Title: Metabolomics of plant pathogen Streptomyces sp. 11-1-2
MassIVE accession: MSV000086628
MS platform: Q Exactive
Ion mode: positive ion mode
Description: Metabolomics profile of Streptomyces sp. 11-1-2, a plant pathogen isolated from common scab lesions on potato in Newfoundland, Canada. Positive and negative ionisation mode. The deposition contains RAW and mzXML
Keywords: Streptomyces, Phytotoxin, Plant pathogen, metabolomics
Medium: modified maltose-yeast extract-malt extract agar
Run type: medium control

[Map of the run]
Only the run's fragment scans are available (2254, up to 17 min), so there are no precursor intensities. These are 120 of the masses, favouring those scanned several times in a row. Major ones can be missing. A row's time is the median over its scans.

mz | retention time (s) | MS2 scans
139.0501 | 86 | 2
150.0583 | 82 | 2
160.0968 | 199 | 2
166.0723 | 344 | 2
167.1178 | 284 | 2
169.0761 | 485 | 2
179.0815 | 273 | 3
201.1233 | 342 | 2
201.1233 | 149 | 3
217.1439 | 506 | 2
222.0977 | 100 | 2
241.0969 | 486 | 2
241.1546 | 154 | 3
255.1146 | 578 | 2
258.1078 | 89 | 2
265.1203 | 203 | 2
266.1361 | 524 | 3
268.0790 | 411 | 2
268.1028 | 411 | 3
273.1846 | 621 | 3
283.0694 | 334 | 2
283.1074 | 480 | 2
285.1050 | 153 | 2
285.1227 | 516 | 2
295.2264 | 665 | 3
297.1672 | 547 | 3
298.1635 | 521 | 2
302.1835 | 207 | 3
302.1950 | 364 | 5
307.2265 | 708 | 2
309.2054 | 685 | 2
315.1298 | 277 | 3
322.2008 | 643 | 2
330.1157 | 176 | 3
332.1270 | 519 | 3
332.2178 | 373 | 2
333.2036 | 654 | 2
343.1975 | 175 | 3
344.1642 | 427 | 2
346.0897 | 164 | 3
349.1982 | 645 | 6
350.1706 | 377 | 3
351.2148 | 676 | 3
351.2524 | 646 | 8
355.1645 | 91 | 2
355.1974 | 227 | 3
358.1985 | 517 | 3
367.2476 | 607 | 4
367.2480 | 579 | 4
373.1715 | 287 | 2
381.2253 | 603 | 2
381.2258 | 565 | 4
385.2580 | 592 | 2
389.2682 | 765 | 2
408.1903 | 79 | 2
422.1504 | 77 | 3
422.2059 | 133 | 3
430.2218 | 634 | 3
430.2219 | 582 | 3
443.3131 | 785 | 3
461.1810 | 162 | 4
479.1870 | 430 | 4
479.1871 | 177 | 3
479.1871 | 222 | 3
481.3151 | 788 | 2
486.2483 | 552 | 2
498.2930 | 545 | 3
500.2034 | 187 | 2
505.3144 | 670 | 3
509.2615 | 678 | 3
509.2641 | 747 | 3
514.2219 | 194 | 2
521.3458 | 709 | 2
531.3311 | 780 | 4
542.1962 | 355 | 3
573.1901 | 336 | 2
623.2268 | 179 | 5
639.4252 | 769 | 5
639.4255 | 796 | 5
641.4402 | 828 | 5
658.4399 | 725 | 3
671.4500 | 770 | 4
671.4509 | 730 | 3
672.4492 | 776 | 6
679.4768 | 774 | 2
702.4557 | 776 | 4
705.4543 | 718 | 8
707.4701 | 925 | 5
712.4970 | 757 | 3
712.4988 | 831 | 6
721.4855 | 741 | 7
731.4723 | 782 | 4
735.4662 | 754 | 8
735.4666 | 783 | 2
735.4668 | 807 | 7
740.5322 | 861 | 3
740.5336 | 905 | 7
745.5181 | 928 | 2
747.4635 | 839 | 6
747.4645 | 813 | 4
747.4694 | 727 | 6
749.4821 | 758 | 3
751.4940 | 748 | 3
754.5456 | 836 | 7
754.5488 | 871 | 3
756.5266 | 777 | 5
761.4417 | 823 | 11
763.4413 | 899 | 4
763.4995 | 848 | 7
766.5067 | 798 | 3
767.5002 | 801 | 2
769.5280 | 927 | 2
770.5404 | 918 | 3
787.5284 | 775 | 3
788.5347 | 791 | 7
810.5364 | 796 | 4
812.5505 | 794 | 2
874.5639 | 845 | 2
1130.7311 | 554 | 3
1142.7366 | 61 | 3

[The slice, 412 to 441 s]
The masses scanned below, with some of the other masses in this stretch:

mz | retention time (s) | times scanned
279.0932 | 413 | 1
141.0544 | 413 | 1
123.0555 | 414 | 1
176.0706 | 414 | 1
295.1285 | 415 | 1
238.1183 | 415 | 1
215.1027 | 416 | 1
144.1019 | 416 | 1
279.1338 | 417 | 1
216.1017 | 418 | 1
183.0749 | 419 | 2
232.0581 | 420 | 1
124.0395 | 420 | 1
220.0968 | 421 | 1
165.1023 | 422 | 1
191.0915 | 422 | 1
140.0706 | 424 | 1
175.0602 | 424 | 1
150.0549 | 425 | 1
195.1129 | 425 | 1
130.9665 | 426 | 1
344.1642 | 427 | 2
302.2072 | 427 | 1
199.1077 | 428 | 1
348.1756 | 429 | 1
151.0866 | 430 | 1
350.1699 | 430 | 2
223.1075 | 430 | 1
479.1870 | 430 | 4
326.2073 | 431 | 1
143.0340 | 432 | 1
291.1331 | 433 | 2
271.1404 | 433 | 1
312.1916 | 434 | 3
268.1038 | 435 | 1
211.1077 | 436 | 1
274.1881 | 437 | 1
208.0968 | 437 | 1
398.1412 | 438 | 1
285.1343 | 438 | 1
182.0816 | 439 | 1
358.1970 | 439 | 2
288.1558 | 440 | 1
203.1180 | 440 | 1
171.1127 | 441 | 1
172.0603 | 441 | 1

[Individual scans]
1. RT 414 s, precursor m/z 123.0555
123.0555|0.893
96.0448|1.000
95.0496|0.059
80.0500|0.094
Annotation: The ion is C6H7N2O+. Estimated probability 1.00. Likely class: Pyridines and derivatives.
Annotated peaks: 123.0555 C6H7N2O+ (precursor) | 96.0448 C5H6NO+ loss of HCN | 80.0500 C5H6N+ loss of HNCO

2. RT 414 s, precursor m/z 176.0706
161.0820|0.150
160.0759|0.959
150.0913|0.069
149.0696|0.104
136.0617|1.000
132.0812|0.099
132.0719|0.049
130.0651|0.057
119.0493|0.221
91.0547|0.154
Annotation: The ion is C10H10NO2+.

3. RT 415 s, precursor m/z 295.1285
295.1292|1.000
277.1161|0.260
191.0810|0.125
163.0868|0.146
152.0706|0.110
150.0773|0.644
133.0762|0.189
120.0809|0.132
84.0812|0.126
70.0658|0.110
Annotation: Best ion formula, uncertain: C14H19N2O5+. This spectrum alone may not be enough to confirm it. Estimated probability 0.59.
Annotated peaks: 295.1292 C14H19N2O5+ (precursor) | 191.0810 C10H11N2O2+ | 163.0868 C9H11N2O+ | 152.0706 C8H10NO2+ | 133.0762 C8H9N2+ | 120.0809 C8H10N+ | 84.0812 C5H10N+ | 70.0658 C4H8N+
Ranked candidates for C14H18N2O5 [M+H]+: 0.15 NC(=O)CCC(NC(Cc1ccccc1)C(=O)O)C(=O)O | 0.03 Glutamylphenylalanine, NC(CCC(=O)NC(Cc1ccccc1)C(=O)O)C(=O)O | 0.82 something else

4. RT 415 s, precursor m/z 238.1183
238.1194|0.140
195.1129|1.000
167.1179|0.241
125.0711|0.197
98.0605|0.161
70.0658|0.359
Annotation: The ion is C11H16N3O3+. Estimated probability 0.91.
Annotated peaks: 238.1194 C11H16N3O3+ (precursor) | 195.1129 C10H15N2O2+ loss of HNCO | 167.1179 C9H15N2O+ loss of C2HNO2 | 125.0711 C6H9N2O+ | 98.0605 C5H8NO+ | 70.0658 C4H8N+

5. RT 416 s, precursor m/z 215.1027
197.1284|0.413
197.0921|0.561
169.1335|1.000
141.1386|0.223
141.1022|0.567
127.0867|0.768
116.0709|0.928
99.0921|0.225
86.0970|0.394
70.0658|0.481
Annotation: Ion C9H15N2O4+, likely [M+H]+ of C9H14N2O4; structure open. Estimated probability 0.97. Likely class: Carboxylic acids and derivatives.
Annotated peaks: 197.0921 C9H13N2O3+ loss of H2O | 141.1022 C7H13N2O+ loss of C2H2O3 | 127.0867 C6H11N2O+ loss of C3H4O3 | 116.0709 C5H10NO2+ loss of C4H5NO2 | 99.0921 C5H11N2+ | 86.0970 C5H12N+ | 70.0658 C4H8N+

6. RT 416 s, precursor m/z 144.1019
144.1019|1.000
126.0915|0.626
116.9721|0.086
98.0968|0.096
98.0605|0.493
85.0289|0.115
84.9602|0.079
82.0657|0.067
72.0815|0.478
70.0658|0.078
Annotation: The ion is C7H14NO2+. Estimated probability 1.00.
Annotated peaks: 144.1019 C7H14NO2+ (precursor) | 126.0915 C7H12NO+ loss of H2O | 98.0968 C6H12N+ loss of CH2O2 | 98.0605 C5H8NO+ loss of C2H6O | 85.0289 C4H5O2+ loss of C3H9N | 82.0657 C5H8N+ loss of C2H6O2 | 72.0815 C4H10N+ loss of C3H4O2 | 70.0658 C4H8N+ loss of C3H6O2

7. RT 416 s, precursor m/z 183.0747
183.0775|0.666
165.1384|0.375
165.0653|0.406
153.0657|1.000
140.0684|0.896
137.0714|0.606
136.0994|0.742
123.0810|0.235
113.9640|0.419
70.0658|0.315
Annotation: Losses from the precursor: H2O to 165.0653, HNCO to 140.0684. By mass alone: 153.0657 C7H9N2O2+. No formula scored well. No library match.

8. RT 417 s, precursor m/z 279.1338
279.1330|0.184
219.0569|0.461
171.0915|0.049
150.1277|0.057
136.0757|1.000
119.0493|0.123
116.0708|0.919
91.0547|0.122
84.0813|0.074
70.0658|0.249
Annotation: Putatively tyrosyl-proline (C14H18N2O4, [M+H]+): NC(Cc1ccc(O)cc1)C(=O)N1CCCC1C(=O)O. (Carboxylic acids and derivatives).
Annotated peaks: 279.1330 C14H19N2O4+ (precursor) | 136.0757 C8H10NO+ tyrosine immonium | 119.0493 C8H7O+ | 116.0708 C5H10NO2+ (*N1CCCC1C(=O)O) | 91.0547 C7H7+ benzyl/tropylium | 70.0658 C4H8N+ pyrrolinium (proline/pyrrolidine immonium)

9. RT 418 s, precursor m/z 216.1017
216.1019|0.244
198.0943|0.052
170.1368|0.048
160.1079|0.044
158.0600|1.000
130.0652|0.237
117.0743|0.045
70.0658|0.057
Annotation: Ion C13H14NO2+, likely [M+H]+ of C13H13NO2; structure open. Estimated probability 0.95.
Annotated peaks: 216.1019 C13H14NO2+ (precursor) | 158.0600 C10H8NO+ loss of C3H6O | 130.0652 C9H8N+ loss of C4H6O2 | 70.0658 C4H8N+

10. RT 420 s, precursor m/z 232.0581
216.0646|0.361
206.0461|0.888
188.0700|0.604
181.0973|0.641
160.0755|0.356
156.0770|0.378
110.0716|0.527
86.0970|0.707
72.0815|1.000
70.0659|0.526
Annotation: The ion is C10H11NNaO4+. Another ion of the same compound would help confirm this.

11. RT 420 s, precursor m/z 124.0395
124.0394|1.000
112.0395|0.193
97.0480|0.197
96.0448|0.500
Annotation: Ion C6H6NO2+, likely [M+H]+ of C6H5NO2; structure open. Estimated probability 0.96.
Annotated peaks: 124.0394 C6H6NO2+ (precursor) | 96.0448 C5H6NO+ loss of CO

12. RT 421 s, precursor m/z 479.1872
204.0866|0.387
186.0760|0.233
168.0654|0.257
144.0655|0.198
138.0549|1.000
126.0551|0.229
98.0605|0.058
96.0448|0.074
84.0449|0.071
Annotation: Likely (NAG)(NAM)-None, CC(=O)NC1C(OC2C(CO)OC(O)C(NC(C)=O)C2OC(C)C(=O)O)OC(CO)C(O)C1O or a close isomer (C19H32N2O13, [M+H-H2O]+). Estimated probability 0.82. Likely class: Organooxygen compounds.
Annotated peaks: 204.0866 C8H14NO5+ | 186.0760 C8H12NO4+ | 168.0654 C8H10NO3+ | 144.0655 C6H10NO3+ | 138.0549 C7H8NO2+ | 126.0551 C6H8NO2+ | 98.0605 C5H8NO+ | 96.0448 C5H6NO+ | 84.0449 C4H6NO+
Ranked candidates: 0.24 (NAG)(NAM)-None, CC(=O)NC1C(OC2C(CO)OC(O)C(NC(C)=O)C2OC(C)C(=O)O)OC(CO)C(O)C1O as [M+H-H2O]+ | 0.07 (NAG)(anNAM)-None, CC(=O)NC1C(OC2C3COC(O3)C(NC(C)=O)C2OC(C)C(=O)O)OC(CO)C(O)C1O as [M+H]+ | 0.07 beta-MurNAc-(1->4)-GlcpNAc, CC(=O)NC1C(O)OC(CO)C(OC2OC(CO)C(O)C(OC(C)C(=O)O)C2NC(C)=O)C1O as [M+H-H2O]+ | 0.03 CC(=O)NC1C(OC(=O)C(C)OC2C(O)C(CO)OC(O)C2NC(C)=O)OC(CO)C(O)C1O as [M+H-H2O]+ | 0.59 something else

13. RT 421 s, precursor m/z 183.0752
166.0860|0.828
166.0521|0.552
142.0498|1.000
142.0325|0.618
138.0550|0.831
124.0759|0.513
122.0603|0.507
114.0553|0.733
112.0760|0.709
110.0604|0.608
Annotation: Losses from the precursor: CH3NO to 138.0550. By mass alone: 142.0498 C6H8NO3+, 138.0550 C7H8NO2+, 124.0759 C7H10NO+, 122.0603 C7H8NO+, 114.0553 C5H8NO2+, 112.0760 C6H10NO+, 110.0604 C6H8NO+. No formula scored well. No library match.

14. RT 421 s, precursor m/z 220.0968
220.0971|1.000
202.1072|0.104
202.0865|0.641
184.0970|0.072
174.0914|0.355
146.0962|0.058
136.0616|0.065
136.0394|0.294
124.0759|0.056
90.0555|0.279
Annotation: The ion is C12H14NO3+. Estimated probability 1.00.
Annotated peaks: 220.0971 C12H14NO3+ (precursor) | 202.0865 C12H12NO2+ loss of H2O | 174.0914 C11H12NO+ loss of CH2O2 | 146.0962 C10H12N+ loss of C2H2O3 | 136.0394 C7H6NO2+ loss of C5H8O | 124.0759 C7H10NO+ loss of C5H4O2 | 90.0555 C3H8NO2+

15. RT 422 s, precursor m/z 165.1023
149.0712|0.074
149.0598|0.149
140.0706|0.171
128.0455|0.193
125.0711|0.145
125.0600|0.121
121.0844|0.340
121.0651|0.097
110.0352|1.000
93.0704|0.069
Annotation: Best ion formula, uncertain: C9H13N2O+. Another ion of the same compound would help confirm this. Some main peaks are unassigned, so the spectrum may be mixed.

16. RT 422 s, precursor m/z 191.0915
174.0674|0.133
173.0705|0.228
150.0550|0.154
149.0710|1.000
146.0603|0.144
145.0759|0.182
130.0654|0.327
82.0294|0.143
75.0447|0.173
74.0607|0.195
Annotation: By mass alone: 145.0759 C9H9N2+. No formula scored well. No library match.

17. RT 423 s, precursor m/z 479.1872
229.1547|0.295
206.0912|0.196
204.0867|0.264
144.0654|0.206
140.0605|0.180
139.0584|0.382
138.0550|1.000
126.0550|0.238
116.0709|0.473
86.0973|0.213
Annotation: Best ion formula, uncertain: C19H31N2O12+. Estimated probability 0.81.
Annotated peaks: 229.1547 C11H21N2O3+ | 204.0867 C8H14NO5+ | 144.0654 C6H10NO3+ | 138.0550 C7H8NO2+ | 126.0550 C6H8NO2+ | 116.0709 C5H10NO2+ | 86.0973 C5H12N+

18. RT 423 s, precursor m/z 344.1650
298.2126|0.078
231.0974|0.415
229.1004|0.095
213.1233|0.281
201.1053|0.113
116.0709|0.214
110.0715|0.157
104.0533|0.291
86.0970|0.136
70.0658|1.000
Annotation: Tentatively Met-Pro-Pro, CSCCC(N)C(=O)N1CCCC1C(=O)N1CCCC1C(=O)O or a related isomer (C15H25N3O4S, [M+H]+). Estimated probability 0.51. Likely class: Polypeptides.
Annotated peaks: 229.1004 C10H17N2O2S+ | 213.1233 C10H17N2O3+ | 201.1053 C9H17N2OS+ | 116.0709 C5H10NO2+ | 110.0715 C5H8N3+ | 104.0533 C4H10NS+ | 86.0970 C5H12N+ | 70.0658 C4H8N+

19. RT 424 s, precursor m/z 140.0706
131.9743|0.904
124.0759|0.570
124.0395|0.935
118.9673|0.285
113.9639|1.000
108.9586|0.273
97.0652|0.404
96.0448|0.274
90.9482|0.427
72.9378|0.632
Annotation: Best ion formula, uncertain: C7H10NO2+.

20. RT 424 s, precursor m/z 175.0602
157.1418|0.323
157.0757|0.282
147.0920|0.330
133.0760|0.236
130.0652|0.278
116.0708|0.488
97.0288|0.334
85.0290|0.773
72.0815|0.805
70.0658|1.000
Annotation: By mass alone: 97.0288 C5H5O2+, 85.0290 C4H5O2+. No formula scored well. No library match.

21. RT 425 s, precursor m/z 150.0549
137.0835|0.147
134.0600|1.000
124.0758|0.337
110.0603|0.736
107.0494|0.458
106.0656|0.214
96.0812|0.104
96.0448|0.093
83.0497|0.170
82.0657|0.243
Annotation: The ion is C8H8NO2+. Estimated probability 1.00.
Annotated peaks: 107.0494 C7H7O+ loss of HNCO | 106.0656 C7H8N+ loss of CO2 | 96.0448 C5H6NO+ loss of C3H2O | 83.0497 C5H7O+ loss of C3HNO

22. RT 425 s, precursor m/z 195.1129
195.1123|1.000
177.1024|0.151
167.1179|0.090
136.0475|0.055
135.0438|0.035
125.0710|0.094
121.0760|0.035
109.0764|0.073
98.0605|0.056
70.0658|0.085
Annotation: The ion is C10H15N2O2+. Estimated probability 0.97.
Annotated peaks: 195.1123 C10H15N2O2+ (precursor) | 177.1024 C10H13N2O+ loss of H2O | 167.1179 C9H15N2O+ loss of CO | 135.0438 C8H7O2+ loss of C2H8N2 | 125.0710 C6H9N2O+ loss of C4H6O | 121.0760 C7H9N2+ loss of C3H6O2 | 109.0764 C6H9N2+ loss of C4H6O2 | 98.0605 C5H8NO+ loss of C5H7NO | 70.0658 C4H8N+

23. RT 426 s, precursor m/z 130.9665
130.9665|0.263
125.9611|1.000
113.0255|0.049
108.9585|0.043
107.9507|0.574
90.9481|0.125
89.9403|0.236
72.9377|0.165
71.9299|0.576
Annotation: Reads as inorganic or metal-containing ion. Estimated probability 0.80.

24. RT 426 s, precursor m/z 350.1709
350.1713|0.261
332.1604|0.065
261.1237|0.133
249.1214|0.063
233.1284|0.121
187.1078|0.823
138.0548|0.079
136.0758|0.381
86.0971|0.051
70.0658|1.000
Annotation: Tentatively Tyr-Pro-Ala, CC(NC(=O)C1CCCN1C(=O)C(N)Cc1ccc(O)cc1)C(=O)O or a related isomer (C17H23N3O5, [M+H]+). Estimated probability 0.62.
Annotated peaks: 350.1713 C17H24N3O5+ (precursor) | 332.1604 C17H22N3O4+ loss of H2O | 261.1237 C14H17N2O3+ loss of C3H7NO2 | 233.1284 C13H17N2O2+ | 187.1078 C8H15N2O3+ | 138.0548 C7H8NO2+ | 136.0758 C8H10NO+ | 86.0971 C5H12N+ | 70.0658 C4H8N+

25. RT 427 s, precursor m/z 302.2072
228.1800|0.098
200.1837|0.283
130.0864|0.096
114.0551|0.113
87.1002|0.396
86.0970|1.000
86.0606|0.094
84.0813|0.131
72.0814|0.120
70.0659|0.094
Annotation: Ion C14H28N3O4+, likely [M+H]+ of C14H27N3O4; structure open. Estimated probability 0.96.
Annotated peaks: 130.0864 C6H12NO2+ | 114.0551 C5H8NO2+ | 86.0970 C5H12N+ | 86.0606 C4H8NO+ | 84.0813 C5H10N+ | 72.0814 C4H10N+ | 70.0659 C4H8N+

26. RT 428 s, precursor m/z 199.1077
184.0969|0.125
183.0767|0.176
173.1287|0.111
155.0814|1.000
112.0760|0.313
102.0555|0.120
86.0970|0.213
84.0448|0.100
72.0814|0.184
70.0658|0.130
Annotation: Ion C9H15N2O3+, likely [M+H]+ of C9H14N2O3; structure open. Estimated probability 0.84.
Annotated peaks: 183.0767 C8H11N2O3+ loss of CH4 | 155.0814 C7H11N2O2+ loss of C2H4O | 112.0760 C6H10NO+ loss of C3H5NO2 | 102.0555 C4H8NO2+ loss of C5H7NO | 86.0970 C5H12N+ | 84.0448 C4H6NO+ | 72.0814 C4H10N+ | 70.0658 C4H8N+

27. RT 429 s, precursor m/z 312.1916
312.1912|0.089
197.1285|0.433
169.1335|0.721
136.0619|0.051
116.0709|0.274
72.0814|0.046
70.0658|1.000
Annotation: Tentatively Pro-Val-Pro, CC(C)C(NC(=O)C1CCCN1)C(=O)N1CCCC1C(=O)O or a related isomer (C15H25N3O4, [M+H]+). Estimated probability 0.63. Likely class: Carboxylic acids and derivatives.
Annotated peaks: 312.1912 C15H26N3O4+ (precursor) | 197.1285 C10H17N2O2+ | 169.1335 C9H17N2O+ | 116.0709 C5H10NO2+ | 72.0814 C4H10N+ | 70.0658 C4H8N+

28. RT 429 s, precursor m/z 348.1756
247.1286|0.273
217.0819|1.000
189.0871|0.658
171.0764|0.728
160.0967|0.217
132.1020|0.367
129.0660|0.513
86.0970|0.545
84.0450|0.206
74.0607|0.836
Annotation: Tentatively Thr-Asp-Ile, CCC(C)C(NC(=O)C(CC(=O)O)NC(=O)C(N)C(C)O)C(=O)O or a related isomer (C14H25N3O7, [M+H]+). Estimated probability 0.52. Likely class: Polypeptides.
Annotated peaks: 247.1286 C10H19N2O5+ | 217.0819 C8H13N2O5+ | 189.0871 C7H13N2O4+ | 171.0764 C7H11N2O3+ | 160.0967 C7H14NO3+ | 132.1020 C6H14NO2+ | 129.0660 C5H9N2O2+ | 86.0970 C5H12N+ | 84.0450 C4H6NO+ | 74.0607 C3H8NO+
Ranked candidates for C14H25N3O7 [M+H]+: 0.29 Thr-Asp-Ile, CCC(C)C(NC(=O)C(CC(=O)O)NC(=O)C(N)C(C)O)C(=O)O | 0.10 Thr-Asp-Leu, CC(C)CC(NC(=O)C(CC(=O)O)NC(=O)C(N)C(C)O)C(=O)O | 0.61 something else

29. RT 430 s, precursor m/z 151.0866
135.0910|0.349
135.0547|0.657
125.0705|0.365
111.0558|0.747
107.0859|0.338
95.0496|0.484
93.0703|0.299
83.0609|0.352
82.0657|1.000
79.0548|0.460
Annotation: Best ion formula, uncertain: C8H11N2O+. Estimated probability 0.76.
Annotated peaks: 135.0547 C7H7N2O+ loss of CH4 | 125.0705 C6H9N2O+ loss of C2H2 | 111.0558 C5H7N2O+ loss of C3H4 | 95.0496 C6H7O+ loss of C2H4N2 | 93.0703 C7H9+ loss of CH2N2O | 83.0609 C4H7N2+ loss of C4H4O | 82.0657 C5H8N+ loss of C3H3NO | 79.0548 C6H7+ loss of C2H4N2O

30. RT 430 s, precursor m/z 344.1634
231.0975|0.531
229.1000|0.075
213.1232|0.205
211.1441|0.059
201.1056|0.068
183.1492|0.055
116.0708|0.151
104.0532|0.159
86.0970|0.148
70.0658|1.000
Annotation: Tentatively Met-Pro-Pro, CSCCC(N)C(=O)N1CCCC1C(=O)N1CCCC1C(=O)O or a related isomer (C15H25N3O4S, [M+H]+). Estimated probability 0.53. Likely class: Polypeptides.
Annotated peaks: 229.1000 C10H17N2O2S+ | 213.1232 C10H17N2O3+ | 211.1441 C11H19N2O2+ | 201.1056 C9H17N2OS+ | 183.1492 C10H19N2O+ | 116.0708 C5H10NO2+ | 104.0532 C4H10NS+ | 86.0970 C5H12N+ | 70.0658 C4H8N+

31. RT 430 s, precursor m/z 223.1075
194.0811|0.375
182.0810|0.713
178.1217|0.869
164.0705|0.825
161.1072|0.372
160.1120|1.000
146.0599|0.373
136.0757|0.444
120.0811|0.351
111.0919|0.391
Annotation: Best ion formula, uncertain: C11H15N2O3+. Estimated probability 0.81.
Annotated peaks: 194.0811 C10H12NO3+ loss of CH3N | 182.0810 C9H12NO3+ loss of C2H3N | 164.0705 C9H10NO2+ loss of C2H5NO | 161.1072 C10H13N2+ loss of CH2O3 | 146.0599 C9H8NO+ loss of C2H7NO2 | 136.0757 C8H10NO+ loss of C3H5NO2 | 120.0811 C8H10N+ | 111.0919 C6H11N2+

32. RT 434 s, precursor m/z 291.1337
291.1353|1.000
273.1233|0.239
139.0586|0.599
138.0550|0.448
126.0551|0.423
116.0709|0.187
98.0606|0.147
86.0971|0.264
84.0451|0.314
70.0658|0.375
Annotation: Best ion formula, uncertain: C15H19N2O4+. This spectrum alone may not be enough to confirm it. Estimated probability 0.62.
Annotated peaks: 291.1353 C15H19N2O4+ (precursor) | 273.1233 C15H17N2O3+ loss of H2O | 138.0550 C7H8NO2+ | 126.0551 C6H8NO2+ | 116.0709 C5H10NO2+ | 98.0606 C5H8NO+ | 86.0971 C5H12N+ | 84.0451 C4H6NO+ | 70.0658 C4H8N+

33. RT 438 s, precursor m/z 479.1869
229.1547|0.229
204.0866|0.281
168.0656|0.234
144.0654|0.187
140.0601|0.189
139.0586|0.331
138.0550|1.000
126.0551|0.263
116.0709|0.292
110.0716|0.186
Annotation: Likely (NAG)(NAM)-None, CC(=O)NC1C(OC2C(CO)OC(O)C(NC(C)=O)C2OC(C)C(=O)O)OC(CO)C(O)C1O or a close isomer (C19H32N2O13, [M+H-H2O]+). Estimated probability 0.75. Likely class: Organooxygen compounds.
Annotated peaks: 229.1547 C11H21N2O3+ | 204.0866 C8H14NO5+ | 168.0656 C8H10NO3+ | 144.0654 C6H10NO3+ | 138.0550 C7H8NO2+ | 126.0551 C6H8NO2+ | 116.0709 C5H10NO2+
Ranked candidates: 0.07 (NAG)(NAM)-None, CC(=O)NC1C(OC2C(CO)OC(O)C(NC(C)=O)C2OC(C)C(=O)O)OC(CO)C(O)C1O as [M+H-H2O]+ | 0.04 (NAG)(anNAM)-None, CC(=O)NC1C(OC2C3COC(O3)C(NC(C)=O)C2OC(C)C(=O)O)OC(CO)C(O)C1O as [M+H]+ | 0.89 something else

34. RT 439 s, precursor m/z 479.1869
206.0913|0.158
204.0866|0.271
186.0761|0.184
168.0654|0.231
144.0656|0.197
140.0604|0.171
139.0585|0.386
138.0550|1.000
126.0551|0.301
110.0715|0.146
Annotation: Likely (NAG)(NAM)-None, CC(=O)NC1C(OC2C(CO)OC(O)C(NC(C)=O)C2OC(C)C(=O)O)OC(CO)C(O)C1O or a close isomer (C19H32N2O13, [M+H-H2O]+). Estimated probability 0.77. Likely class: Organooxygen compounds.
Annotated peaks: 204.0866 C8H14NO5+ | 186.0761 C8H12NO4+ | 168.0654 C8H10NO3+ | 144.0656 C6H10NO3+ | 138.0550 C7H8NO2+ | 126.0551 C6H8NO2+
Ranked candidates: 0.07 (NAG)(NAM)-None, CC(=O)NC1C(OC2C(CO)OC(O)C(NC(C)=O)C2OC(C)C(=O)O)OC(CO)C(O)C1O as [M+H-H2O]+ | 0.04 (NAG)(anNAM)-None, CC(=O)NC1C(OC2C3COC(O3)C(NC(C)=O)C2OC(C)C(=O)O)OC(CO)C(O)C1O as [M+H]+ | 0.89 something else

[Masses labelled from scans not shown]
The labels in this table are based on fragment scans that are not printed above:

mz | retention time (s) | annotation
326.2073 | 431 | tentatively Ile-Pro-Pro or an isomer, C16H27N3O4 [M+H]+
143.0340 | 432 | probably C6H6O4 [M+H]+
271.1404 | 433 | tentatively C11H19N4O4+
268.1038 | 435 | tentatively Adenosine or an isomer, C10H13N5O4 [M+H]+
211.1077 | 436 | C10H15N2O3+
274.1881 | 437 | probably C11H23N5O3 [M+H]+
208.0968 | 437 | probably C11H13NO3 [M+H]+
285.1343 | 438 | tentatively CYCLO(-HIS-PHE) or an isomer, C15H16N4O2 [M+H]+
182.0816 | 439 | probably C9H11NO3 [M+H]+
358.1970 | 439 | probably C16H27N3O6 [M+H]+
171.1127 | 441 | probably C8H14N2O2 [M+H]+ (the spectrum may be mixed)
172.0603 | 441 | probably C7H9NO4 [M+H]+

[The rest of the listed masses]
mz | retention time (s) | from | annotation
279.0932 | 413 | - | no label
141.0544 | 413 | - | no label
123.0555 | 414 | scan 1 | C6H7N2O+
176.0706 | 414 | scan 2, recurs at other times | probably C10H10NO2+ (perhaps background, or a peak's tail)
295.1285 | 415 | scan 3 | tentatively C14H19N2O5+
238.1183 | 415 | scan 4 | C11H16N3O3+
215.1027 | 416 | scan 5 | probably C9H14N2O4 [M+H]+
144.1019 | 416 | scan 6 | C7H14NO2+
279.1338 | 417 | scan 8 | putatively tyrosyl-proline, C14H18N2O4 [M+H]+
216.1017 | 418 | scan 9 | probably C13H13NO2 [M+H]+
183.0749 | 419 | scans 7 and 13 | no label
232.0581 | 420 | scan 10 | probably C10H11NNaO4+
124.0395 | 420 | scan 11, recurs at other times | probably C6H5NO2 [M+H]+ (perhaps background, or a peak's tail)
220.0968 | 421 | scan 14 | C12H14NO3+
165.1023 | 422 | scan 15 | tentatively C9H13N2O+ (the spectrum may be mixed)
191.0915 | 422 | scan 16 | no label
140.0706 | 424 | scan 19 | tentatively C7H10NO2+
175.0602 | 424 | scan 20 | no label
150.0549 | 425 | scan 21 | C8H8NO2+
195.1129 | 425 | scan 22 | C10H15N2O2+
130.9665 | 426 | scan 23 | probably an inorganic or metal-containing ion
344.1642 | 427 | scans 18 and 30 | tentatively Met-Pro-Pro or an isomer, C15H25N3O4S [M+H]+
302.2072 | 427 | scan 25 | probably C14H27N3O4 [M+H]+
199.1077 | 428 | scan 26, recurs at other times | probably C9H14N2O3 [M+H]+ (perhaps background, or a peak's tail)
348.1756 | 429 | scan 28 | tentatively Thr-Asp-Ile or an isomer, C14H25N3O7 [M+H]+
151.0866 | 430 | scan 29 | tentatively C8H11N2O+
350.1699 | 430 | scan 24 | tentatively Tyr-Pro-Ala or an isomer, C17H23N3O5 [M+H]+
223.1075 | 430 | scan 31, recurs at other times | tentatively C11H15N2O3+ (perhaps background, or a peak's tail)
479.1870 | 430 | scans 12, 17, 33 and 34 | likely (NAG)(NAM)-None or an isomer, C19H32N2O13 [M+H-H2O]+
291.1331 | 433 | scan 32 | tentatively C15H19N2O4+
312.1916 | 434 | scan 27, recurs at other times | tentatively Pro-Val-Pro or an isomer, C15H25N3O4 [M+H]+ (perhaps background, or a peak's tail)
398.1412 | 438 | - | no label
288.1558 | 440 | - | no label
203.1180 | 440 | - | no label